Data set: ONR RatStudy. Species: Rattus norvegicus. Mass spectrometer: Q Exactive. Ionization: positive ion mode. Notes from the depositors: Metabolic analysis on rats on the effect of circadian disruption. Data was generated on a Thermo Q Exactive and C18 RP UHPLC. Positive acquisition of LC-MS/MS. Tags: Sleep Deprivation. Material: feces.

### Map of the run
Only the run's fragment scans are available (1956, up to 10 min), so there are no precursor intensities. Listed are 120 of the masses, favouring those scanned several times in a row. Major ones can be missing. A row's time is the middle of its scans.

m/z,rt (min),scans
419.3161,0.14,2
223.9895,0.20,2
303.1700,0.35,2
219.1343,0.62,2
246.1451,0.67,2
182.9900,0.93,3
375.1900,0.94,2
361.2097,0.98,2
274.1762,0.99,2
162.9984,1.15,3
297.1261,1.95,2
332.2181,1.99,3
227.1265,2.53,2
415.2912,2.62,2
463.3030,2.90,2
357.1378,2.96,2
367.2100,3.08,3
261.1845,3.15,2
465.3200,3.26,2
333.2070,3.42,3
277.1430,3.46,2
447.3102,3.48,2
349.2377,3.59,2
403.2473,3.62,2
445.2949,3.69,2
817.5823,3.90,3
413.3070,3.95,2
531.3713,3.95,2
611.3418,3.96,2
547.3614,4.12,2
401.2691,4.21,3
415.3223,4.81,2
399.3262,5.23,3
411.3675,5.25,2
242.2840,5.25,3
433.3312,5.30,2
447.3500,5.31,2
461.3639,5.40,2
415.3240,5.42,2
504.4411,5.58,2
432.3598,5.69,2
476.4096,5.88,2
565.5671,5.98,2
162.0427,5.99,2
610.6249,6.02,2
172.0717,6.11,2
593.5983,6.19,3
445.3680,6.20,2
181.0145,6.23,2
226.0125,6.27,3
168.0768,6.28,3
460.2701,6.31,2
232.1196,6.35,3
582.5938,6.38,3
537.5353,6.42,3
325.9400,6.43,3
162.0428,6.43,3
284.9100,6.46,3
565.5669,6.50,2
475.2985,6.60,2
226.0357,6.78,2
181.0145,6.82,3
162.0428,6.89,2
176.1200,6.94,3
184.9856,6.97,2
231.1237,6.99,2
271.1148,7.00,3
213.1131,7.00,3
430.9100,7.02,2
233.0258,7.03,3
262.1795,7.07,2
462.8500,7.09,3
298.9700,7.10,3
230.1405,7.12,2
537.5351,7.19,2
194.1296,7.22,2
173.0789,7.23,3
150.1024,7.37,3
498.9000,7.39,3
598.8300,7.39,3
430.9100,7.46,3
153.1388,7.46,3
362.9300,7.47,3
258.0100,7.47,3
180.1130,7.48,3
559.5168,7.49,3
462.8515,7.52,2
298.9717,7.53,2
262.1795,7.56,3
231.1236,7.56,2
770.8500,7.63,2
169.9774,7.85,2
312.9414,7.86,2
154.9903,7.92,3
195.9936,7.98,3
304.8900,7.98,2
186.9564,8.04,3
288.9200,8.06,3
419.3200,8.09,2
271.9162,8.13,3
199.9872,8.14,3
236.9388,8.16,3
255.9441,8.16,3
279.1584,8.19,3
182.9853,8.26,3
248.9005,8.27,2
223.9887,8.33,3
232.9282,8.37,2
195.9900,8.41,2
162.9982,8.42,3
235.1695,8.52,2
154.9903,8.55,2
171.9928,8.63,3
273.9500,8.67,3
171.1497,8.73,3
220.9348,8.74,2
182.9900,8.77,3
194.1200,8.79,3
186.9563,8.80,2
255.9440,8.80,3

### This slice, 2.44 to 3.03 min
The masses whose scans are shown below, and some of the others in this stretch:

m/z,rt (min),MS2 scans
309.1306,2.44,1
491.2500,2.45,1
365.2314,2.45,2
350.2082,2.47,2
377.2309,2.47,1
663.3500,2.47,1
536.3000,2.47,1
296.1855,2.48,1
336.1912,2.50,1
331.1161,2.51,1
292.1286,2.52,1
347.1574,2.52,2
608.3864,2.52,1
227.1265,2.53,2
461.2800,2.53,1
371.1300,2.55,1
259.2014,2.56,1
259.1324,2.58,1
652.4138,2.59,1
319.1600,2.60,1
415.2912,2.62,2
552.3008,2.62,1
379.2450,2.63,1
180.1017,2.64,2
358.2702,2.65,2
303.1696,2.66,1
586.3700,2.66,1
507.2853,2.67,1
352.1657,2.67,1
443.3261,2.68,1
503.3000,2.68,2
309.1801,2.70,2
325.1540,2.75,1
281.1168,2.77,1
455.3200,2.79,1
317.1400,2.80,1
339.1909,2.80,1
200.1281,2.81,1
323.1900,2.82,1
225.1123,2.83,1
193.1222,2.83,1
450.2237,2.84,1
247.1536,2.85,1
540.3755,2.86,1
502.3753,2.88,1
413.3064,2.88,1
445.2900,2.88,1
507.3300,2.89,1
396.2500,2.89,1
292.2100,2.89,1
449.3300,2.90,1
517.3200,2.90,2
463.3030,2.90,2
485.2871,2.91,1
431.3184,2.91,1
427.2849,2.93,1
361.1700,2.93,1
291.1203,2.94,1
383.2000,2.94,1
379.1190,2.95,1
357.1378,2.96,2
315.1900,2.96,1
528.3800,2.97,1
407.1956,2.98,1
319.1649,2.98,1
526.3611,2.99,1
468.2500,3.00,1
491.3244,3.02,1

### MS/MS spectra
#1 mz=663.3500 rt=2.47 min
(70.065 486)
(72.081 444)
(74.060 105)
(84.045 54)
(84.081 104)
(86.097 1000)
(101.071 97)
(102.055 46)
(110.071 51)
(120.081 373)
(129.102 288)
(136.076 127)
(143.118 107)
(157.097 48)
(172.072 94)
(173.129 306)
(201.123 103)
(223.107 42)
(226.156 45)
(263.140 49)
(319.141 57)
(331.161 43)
Fragments with one fitting formula: 120.081 C8H10N+, 86.097 C5H12N+, 74.060 C3H8NO+, 72.081 C4H10N+, 70.065 C4H8N+. Commonly read as 120.081 (phenylalanine immonium), 86.097 (leucine or isoleucine immonium), 70.065 (proline immonium), though other structures fit. Formula: undetermined. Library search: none.

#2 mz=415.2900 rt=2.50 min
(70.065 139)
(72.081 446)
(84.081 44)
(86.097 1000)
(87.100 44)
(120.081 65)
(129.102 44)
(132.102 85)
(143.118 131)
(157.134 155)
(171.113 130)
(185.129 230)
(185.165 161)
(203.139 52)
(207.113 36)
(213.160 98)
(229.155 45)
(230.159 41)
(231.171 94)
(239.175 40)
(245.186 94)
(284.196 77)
Ion C20H39N4O5+, likely [M+H]+ of C20H38N4O5; structure open. Class: Polypeptides.
Possible structures for C20H38N4O5 [M+H]+ (probability): CCC(C)C(NC(=O)C(NC(=O)C(NC(=O)C(C)N)C(C)CC)C(C)C)C(=O)O (in silico) (0.07); CCC(C)C(NC(=O)C(C)N)C(=O)NC(C(=O)NC(CC(C)C)C(=O)O)C(C)C (in silico) (0.03); not listed (0.90)

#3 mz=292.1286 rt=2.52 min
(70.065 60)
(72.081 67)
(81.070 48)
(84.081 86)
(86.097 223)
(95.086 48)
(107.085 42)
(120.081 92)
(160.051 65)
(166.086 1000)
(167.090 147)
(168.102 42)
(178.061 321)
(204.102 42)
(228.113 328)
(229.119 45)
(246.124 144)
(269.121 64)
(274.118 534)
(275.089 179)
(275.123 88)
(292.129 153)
Ion C14H18N3O4+, likely [M+H]+ of C14H17N3O4; structure open.

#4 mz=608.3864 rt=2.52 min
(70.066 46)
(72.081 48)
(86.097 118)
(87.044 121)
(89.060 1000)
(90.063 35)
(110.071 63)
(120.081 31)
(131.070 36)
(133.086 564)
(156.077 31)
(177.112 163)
Ion formula C26H58NO14+; adduct and structure open. Class: Organooxygen compounds.

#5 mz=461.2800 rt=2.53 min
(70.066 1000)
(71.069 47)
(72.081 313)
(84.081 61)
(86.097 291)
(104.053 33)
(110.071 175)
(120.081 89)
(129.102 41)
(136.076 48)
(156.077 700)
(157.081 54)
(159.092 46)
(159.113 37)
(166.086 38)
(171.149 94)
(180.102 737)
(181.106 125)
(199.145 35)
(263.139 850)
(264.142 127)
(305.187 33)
Ion C24H37N4O5+, likely [M+H]+ of C24H36N4O5; structure open. Class: Polypeptides.
Possible structures for C24H36N4O5 [M+H]+ (probability): CC(C)C(N)C(=O)NC(C(=O)N1CCCC1C(=O)NC(Cc1ccccc1)C(=O)O)C(C)C (in silico) (0.21); not listed (0.79)

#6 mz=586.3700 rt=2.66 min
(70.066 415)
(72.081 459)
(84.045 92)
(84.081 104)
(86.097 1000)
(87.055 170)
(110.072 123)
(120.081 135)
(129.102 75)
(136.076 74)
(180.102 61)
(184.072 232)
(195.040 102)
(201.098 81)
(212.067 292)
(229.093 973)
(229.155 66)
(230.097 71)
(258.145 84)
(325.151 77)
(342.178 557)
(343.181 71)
Fragments with one fitting formula: 120.081 C8H10N+, 87.055 C3H7N2O+, 86.097 C5H12N+, 72.081 C4H10N+, 70.066 C4H8N+. Commonly read as 70.066 (proline immonium), though other structures fit. Ranked ion formulas (unconfirmed): C29H52N3O9+ 0.09. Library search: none.

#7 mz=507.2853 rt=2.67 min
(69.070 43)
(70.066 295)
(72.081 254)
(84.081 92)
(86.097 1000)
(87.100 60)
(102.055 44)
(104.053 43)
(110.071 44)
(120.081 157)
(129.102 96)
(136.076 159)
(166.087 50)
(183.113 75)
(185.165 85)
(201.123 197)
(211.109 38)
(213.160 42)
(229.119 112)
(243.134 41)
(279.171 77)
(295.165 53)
Fragment formulas: 86.097 C5H12N+, 72.081 C4H10N+, 70.066 C4H8N+. Ion C25H39N4O7+, likely [M+H]+ of C25H38N4O7; structure open. Class: Polypeptides.

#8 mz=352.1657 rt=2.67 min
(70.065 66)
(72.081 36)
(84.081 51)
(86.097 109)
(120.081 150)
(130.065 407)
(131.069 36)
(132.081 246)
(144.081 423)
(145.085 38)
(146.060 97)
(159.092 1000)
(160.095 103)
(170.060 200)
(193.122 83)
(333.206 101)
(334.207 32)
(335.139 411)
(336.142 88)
[M+H]+ of C20H21N3O3. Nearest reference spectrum Trp-Phe, NC(Cc1c[nH]c2ccccc12)C(=O)NC(Cc1ccccc1)C(=O)O; the fit is partial, so an isomer is as likely. (Carboxylic acids and derivatives)

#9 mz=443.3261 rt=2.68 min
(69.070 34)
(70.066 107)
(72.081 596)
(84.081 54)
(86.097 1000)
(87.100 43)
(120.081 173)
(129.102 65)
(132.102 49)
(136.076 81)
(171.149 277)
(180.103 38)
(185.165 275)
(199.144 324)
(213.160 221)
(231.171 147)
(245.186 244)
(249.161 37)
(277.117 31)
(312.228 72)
Ion C22H43N4O5+, likely [M+H]+ of C22H42N4O5; structure open. Class: Polypeptides.

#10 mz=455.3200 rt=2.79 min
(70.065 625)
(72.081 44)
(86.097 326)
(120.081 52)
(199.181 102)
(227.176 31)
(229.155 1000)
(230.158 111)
Ion formula C23H43N4O5+; adduct and structure open. Class: Polypeptides.

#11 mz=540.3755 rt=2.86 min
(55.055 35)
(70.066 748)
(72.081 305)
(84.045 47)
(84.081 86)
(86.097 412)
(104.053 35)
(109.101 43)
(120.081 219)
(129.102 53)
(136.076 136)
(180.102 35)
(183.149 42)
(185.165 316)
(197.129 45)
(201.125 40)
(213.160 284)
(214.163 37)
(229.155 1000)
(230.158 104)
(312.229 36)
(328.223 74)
Ion C27H50N5O6+, likely [M+H]+ of C27H49N5O6; structure open.

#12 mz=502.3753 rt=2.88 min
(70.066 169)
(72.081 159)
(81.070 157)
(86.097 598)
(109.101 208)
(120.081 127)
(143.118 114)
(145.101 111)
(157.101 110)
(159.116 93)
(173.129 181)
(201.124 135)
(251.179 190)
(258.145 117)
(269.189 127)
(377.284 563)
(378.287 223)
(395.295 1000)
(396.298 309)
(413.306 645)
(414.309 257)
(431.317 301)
Fragments: 431.317 C27H43O4+, 413.306 C27H41O3+, 269.189 C19H25O+, 251.179 C19H23+, 109.101 C8H13+, 81.070 C6H9+. Ion formula C27H52NO7+; adduct and structure open. Class: Steroids and steroid derivatives.

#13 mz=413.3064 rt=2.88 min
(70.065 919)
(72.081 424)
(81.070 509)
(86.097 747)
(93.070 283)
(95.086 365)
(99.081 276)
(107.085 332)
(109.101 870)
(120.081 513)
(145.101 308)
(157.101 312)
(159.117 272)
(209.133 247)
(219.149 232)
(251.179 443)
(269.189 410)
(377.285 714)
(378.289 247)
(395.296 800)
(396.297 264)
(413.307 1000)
Mass differences fit H2O to 395.296, 2 H2O to 377.285. Fragments with one fitting formula: 120.081 C8H10N+, 109.101 C8H13+, 86.097 C5H12N+, 81.070 C6H9+, 70.065 C4H8N+. Commonly read as 120.081 (phenylalanine immonium), 86.097 (leucine or isoleucine immonium), 70.065 (proline immonium), though other structures fit. Formula: undetermined. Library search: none.

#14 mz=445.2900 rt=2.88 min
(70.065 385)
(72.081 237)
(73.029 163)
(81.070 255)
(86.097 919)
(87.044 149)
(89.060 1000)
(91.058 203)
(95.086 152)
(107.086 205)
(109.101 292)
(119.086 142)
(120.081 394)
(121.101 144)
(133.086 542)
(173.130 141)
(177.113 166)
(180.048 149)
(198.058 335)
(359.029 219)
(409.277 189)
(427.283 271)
Fragments with one fitting formula: 120.081 C8H10N+, 109.101 C8H13+, 89.060 C4H9O2+, 86.097 C5H12N+, 70.065 C4H8N+. Commonly read as 120.081 (phenylalanine immonium), 89.060 (polyethylene glycol unit), 86.097 (leucine or isoleucine immonium), though other structures fit. Ranked ion formulas (unconfirmed): C22H41N2O7+ 0.13. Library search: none.

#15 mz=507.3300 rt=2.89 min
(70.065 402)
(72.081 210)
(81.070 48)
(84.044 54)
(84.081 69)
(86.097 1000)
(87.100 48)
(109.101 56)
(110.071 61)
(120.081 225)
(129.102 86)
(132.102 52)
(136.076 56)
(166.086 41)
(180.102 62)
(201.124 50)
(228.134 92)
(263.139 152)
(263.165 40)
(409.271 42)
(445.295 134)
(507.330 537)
Fragments with one fitting formula: 120.081 C8H10N+, 86.097 C5H12N+, 84.081 C5H10N+, 72.081 C4H10N+, 70.065 C4H8N+. Commonly read as 120.081 (phenylalanine immonium), 86.097 (leucine or isoleucine immonium), 70.065 (proline immonium), though other structures fit. Formula: undetermined. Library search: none.

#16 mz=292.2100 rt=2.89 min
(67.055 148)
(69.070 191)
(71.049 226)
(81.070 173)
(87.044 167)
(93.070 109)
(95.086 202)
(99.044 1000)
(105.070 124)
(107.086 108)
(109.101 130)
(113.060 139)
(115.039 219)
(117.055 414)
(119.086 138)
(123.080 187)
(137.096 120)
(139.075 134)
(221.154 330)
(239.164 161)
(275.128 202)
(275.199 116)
Tentatively the lipid FA 14:1;O3 (C14H26O5, [M+NH4]+).

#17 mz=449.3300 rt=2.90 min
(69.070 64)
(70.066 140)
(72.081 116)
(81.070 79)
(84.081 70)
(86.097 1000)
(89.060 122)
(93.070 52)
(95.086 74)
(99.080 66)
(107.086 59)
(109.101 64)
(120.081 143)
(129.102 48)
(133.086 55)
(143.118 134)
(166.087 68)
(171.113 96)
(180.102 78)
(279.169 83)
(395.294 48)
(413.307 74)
Fragments with one fitting formula: 120.081 C8H10N+, 89.060 C4H9O2+, 86.097 C5H12N+, 72.081 C4H10N+, 70.066 C4H8N+. Commonly read as 86.097 (leucine or isoleucine immonium), though other structures fit. Formula: undetermined. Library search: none.

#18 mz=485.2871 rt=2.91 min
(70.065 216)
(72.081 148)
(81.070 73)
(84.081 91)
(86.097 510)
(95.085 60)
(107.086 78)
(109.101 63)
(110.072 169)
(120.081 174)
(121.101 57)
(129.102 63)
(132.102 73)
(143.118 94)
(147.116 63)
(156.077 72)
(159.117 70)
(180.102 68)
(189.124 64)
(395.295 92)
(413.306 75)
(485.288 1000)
Fragments with one fitting formula: 120.081 C8H10N+, 86.097 C5H12N+, 84.081 C5H10N+, 72.081 C4H10N+, 70.065 C4H8N+. Commonly read as 120.081 (phenylalanine immonium), 86.097 (leucine or isoleucine immonium), 84.081 (lysine or pipecolate immonium), though other structures fit. Formula: undetermined. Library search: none.

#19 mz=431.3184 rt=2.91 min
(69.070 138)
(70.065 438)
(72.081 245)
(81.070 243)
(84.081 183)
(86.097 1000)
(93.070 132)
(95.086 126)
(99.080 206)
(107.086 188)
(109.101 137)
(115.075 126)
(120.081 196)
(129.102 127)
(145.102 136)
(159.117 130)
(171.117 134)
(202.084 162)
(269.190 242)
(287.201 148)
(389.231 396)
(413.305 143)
Fragments with one fitting formula: 120.081 C8H10N+, 86.097 C5H12N+, 81.070 C6H9+, 72.081 C4H10N+, 70.065 C4H8N+. Commonly read as 120.081 (phenylalanine immonium), 86.097 (leucine or isoleucine immonium), 70.065 (proline immonium), though other structures fit. Formula: undetermined. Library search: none.

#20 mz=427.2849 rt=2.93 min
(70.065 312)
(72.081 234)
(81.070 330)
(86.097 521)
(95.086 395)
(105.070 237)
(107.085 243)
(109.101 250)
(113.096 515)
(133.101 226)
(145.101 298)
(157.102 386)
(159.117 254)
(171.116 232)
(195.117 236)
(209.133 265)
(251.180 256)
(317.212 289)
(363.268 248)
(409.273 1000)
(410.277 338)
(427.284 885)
Mass differences fit H2O to 409.273, CH2O2 + H2O to 363.268. Fragments with one fitting formula: 157.102 C12H13+, 95.086 C7H11+, 86.097 C5H12N+, 81.070 C6H9+, 70.065 C4H8N+. Commonly read as 86.097 (leucine or isoleucine immonium), 70.065 (proline immonium), though other structures fit. Ranked ion formulas (unconfirmed): C21H40N4O3P+ 0.19. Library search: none.

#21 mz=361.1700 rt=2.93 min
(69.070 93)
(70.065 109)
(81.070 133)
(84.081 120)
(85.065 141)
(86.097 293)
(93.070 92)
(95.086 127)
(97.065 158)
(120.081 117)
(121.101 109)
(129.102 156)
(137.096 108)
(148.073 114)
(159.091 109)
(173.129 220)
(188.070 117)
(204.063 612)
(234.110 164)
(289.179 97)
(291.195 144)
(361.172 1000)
Fragments with one fitting formula: 120.081 C8H10N+, 95.086 C7H11+, 86.097 C5H12N+, 84.081 C5H10N+, 81.070 C6H9+. Commonly read as 120.081 (phenylalanine immonium), 86.097 (leucine or isoleucine immonium), 84.081 (lysine or pipecolate immonium), though other structures fit. Ranked ion formulas (unconfirmed): C18H25N4O2S+ 0.15. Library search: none.

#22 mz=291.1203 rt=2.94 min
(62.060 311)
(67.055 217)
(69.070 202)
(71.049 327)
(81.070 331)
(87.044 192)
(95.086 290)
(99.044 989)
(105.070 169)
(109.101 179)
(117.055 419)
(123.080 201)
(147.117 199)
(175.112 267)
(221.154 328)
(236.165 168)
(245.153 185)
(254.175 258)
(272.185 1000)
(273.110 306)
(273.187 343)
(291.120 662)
Mass differences fit H2O to 273.110. Ion C14H20NaO5+, likely [M+Na]+ of C14H20O5; structure open.

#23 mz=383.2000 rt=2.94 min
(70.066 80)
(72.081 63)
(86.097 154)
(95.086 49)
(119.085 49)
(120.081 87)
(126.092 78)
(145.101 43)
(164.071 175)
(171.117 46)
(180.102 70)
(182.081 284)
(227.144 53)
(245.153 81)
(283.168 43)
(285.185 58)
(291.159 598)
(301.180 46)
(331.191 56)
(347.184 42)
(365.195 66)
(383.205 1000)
Fragments with one fitting formula: 120.081 C8H10N+, 95.086 C7H11+, 86.097 C5H12N+, 72.081 C4H10N+, 70.066 C4H8N+. Commonly read as 86.097 (leucine or isoleucine immonium), though other structures fit. Ranked ion formulas (unconfirmed): C19H31N2O4S+ 0.25. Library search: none.

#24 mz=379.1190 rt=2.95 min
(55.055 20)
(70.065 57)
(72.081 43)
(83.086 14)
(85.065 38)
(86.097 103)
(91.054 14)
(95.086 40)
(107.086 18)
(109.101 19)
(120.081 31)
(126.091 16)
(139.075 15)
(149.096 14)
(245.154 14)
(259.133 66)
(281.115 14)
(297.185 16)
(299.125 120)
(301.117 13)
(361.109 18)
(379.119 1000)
Mass differences fit H2O to 361.109. Fragments with one fitting formula: 120.081 C8H10N+, 95.086 C7H11+, 86.097 C5H12N+, 72.081 C4H10N+, 70.065 C4H8N+. Commonly read as 120.081 (phenylalanine immonium), 86.097 (leucine or isoleucine immonium), 70.065 (proline immonium), though other structures fit. Formula: undetermined. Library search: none.

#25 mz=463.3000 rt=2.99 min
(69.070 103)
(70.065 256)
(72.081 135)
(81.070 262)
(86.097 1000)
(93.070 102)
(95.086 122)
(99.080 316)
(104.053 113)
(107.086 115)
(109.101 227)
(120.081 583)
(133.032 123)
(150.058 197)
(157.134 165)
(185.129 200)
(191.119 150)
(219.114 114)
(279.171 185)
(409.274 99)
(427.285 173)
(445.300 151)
Fragments with one fitting formula: 120.081 C8H10N+, 109.101 C8H13+, 86.097 C5H12N+, 81.070 C6H9+, 70.065 C4H8N+. Commonly read as 120.081 (phenylalanine immonium), 86.097 (leucine or isoleucine immonium), 70.065 (proline immonium), though other structures fit. Ranked ion formulas (unconfirmed): C26H43N2O3S+ 0.14. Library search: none.

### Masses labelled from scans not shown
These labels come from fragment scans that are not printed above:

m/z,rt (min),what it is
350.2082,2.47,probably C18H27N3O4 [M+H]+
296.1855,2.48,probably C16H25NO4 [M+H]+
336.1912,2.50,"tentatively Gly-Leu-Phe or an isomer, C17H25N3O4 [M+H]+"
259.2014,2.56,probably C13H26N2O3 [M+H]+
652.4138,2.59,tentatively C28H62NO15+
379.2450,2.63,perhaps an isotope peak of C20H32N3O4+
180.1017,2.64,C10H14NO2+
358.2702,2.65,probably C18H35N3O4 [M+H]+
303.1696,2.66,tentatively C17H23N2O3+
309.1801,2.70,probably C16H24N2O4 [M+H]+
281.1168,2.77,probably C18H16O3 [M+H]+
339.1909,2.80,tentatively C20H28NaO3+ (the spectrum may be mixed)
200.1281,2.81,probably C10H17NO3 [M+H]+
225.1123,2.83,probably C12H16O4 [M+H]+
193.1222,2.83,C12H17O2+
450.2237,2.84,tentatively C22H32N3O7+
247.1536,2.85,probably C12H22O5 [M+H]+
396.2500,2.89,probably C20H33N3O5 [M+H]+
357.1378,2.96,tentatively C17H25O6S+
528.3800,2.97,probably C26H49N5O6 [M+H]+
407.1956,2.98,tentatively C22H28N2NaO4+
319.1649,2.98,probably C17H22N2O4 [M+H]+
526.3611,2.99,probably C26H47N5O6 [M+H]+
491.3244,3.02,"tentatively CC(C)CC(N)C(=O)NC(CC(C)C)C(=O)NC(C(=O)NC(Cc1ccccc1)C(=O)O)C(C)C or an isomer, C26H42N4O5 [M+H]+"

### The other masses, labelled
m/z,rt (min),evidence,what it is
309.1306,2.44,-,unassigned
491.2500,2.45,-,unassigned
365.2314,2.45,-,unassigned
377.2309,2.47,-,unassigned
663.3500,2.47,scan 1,unassigned
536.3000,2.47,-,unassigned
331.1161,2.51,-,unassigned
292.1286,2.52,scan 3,probably C14H17N3O4 [M+H]+
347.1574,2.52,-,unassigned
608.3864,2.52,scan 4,C26H58NO14+
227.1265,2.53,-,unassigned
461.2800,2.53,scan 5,probably C24H36N4O5 [M+H]+
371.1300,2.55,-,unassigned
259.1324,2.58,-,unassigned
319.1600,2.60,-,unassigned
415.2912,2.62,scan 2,probably C20H38N4O5 [M+H]+
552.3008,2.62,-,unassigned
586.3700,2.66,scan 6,unassigned
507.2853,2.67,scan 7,probably C25H38N4O7 [M+H]+
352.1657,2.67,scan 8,"tentatively Trp-Phe or an isomer, C20H21N3O3 [M+H]+"
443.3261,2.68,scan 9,probably C22H42N4O5 [M+H]+
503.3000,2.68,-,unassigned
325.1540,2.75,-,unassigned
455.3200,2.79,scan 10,C23H43N4O5+
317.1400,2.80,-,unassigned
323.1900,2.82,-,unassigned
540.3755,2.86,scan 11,probably C27H49N5O6 [M+H]+
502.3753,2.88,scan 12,C27H52NO7+
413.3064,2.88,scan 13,unassigned
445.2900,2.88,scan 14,unassigned
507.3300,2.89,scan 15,unassigned
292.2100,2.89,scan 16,"tentatively FA 14:1;O3, C14H26O5 [M+NH4]+"
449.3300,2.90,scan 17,unassigned
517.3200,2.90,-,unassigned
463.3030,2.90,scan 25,unassigned
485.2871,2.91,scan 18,unassigned
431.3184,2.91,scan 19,unassigned
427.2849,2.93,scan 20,unassigned
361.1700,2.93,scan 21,unassigned
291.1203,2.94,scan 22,probably C14H20O5 [M+Na]+
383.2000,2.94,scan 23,unassigned
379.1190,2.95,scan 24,unassigned
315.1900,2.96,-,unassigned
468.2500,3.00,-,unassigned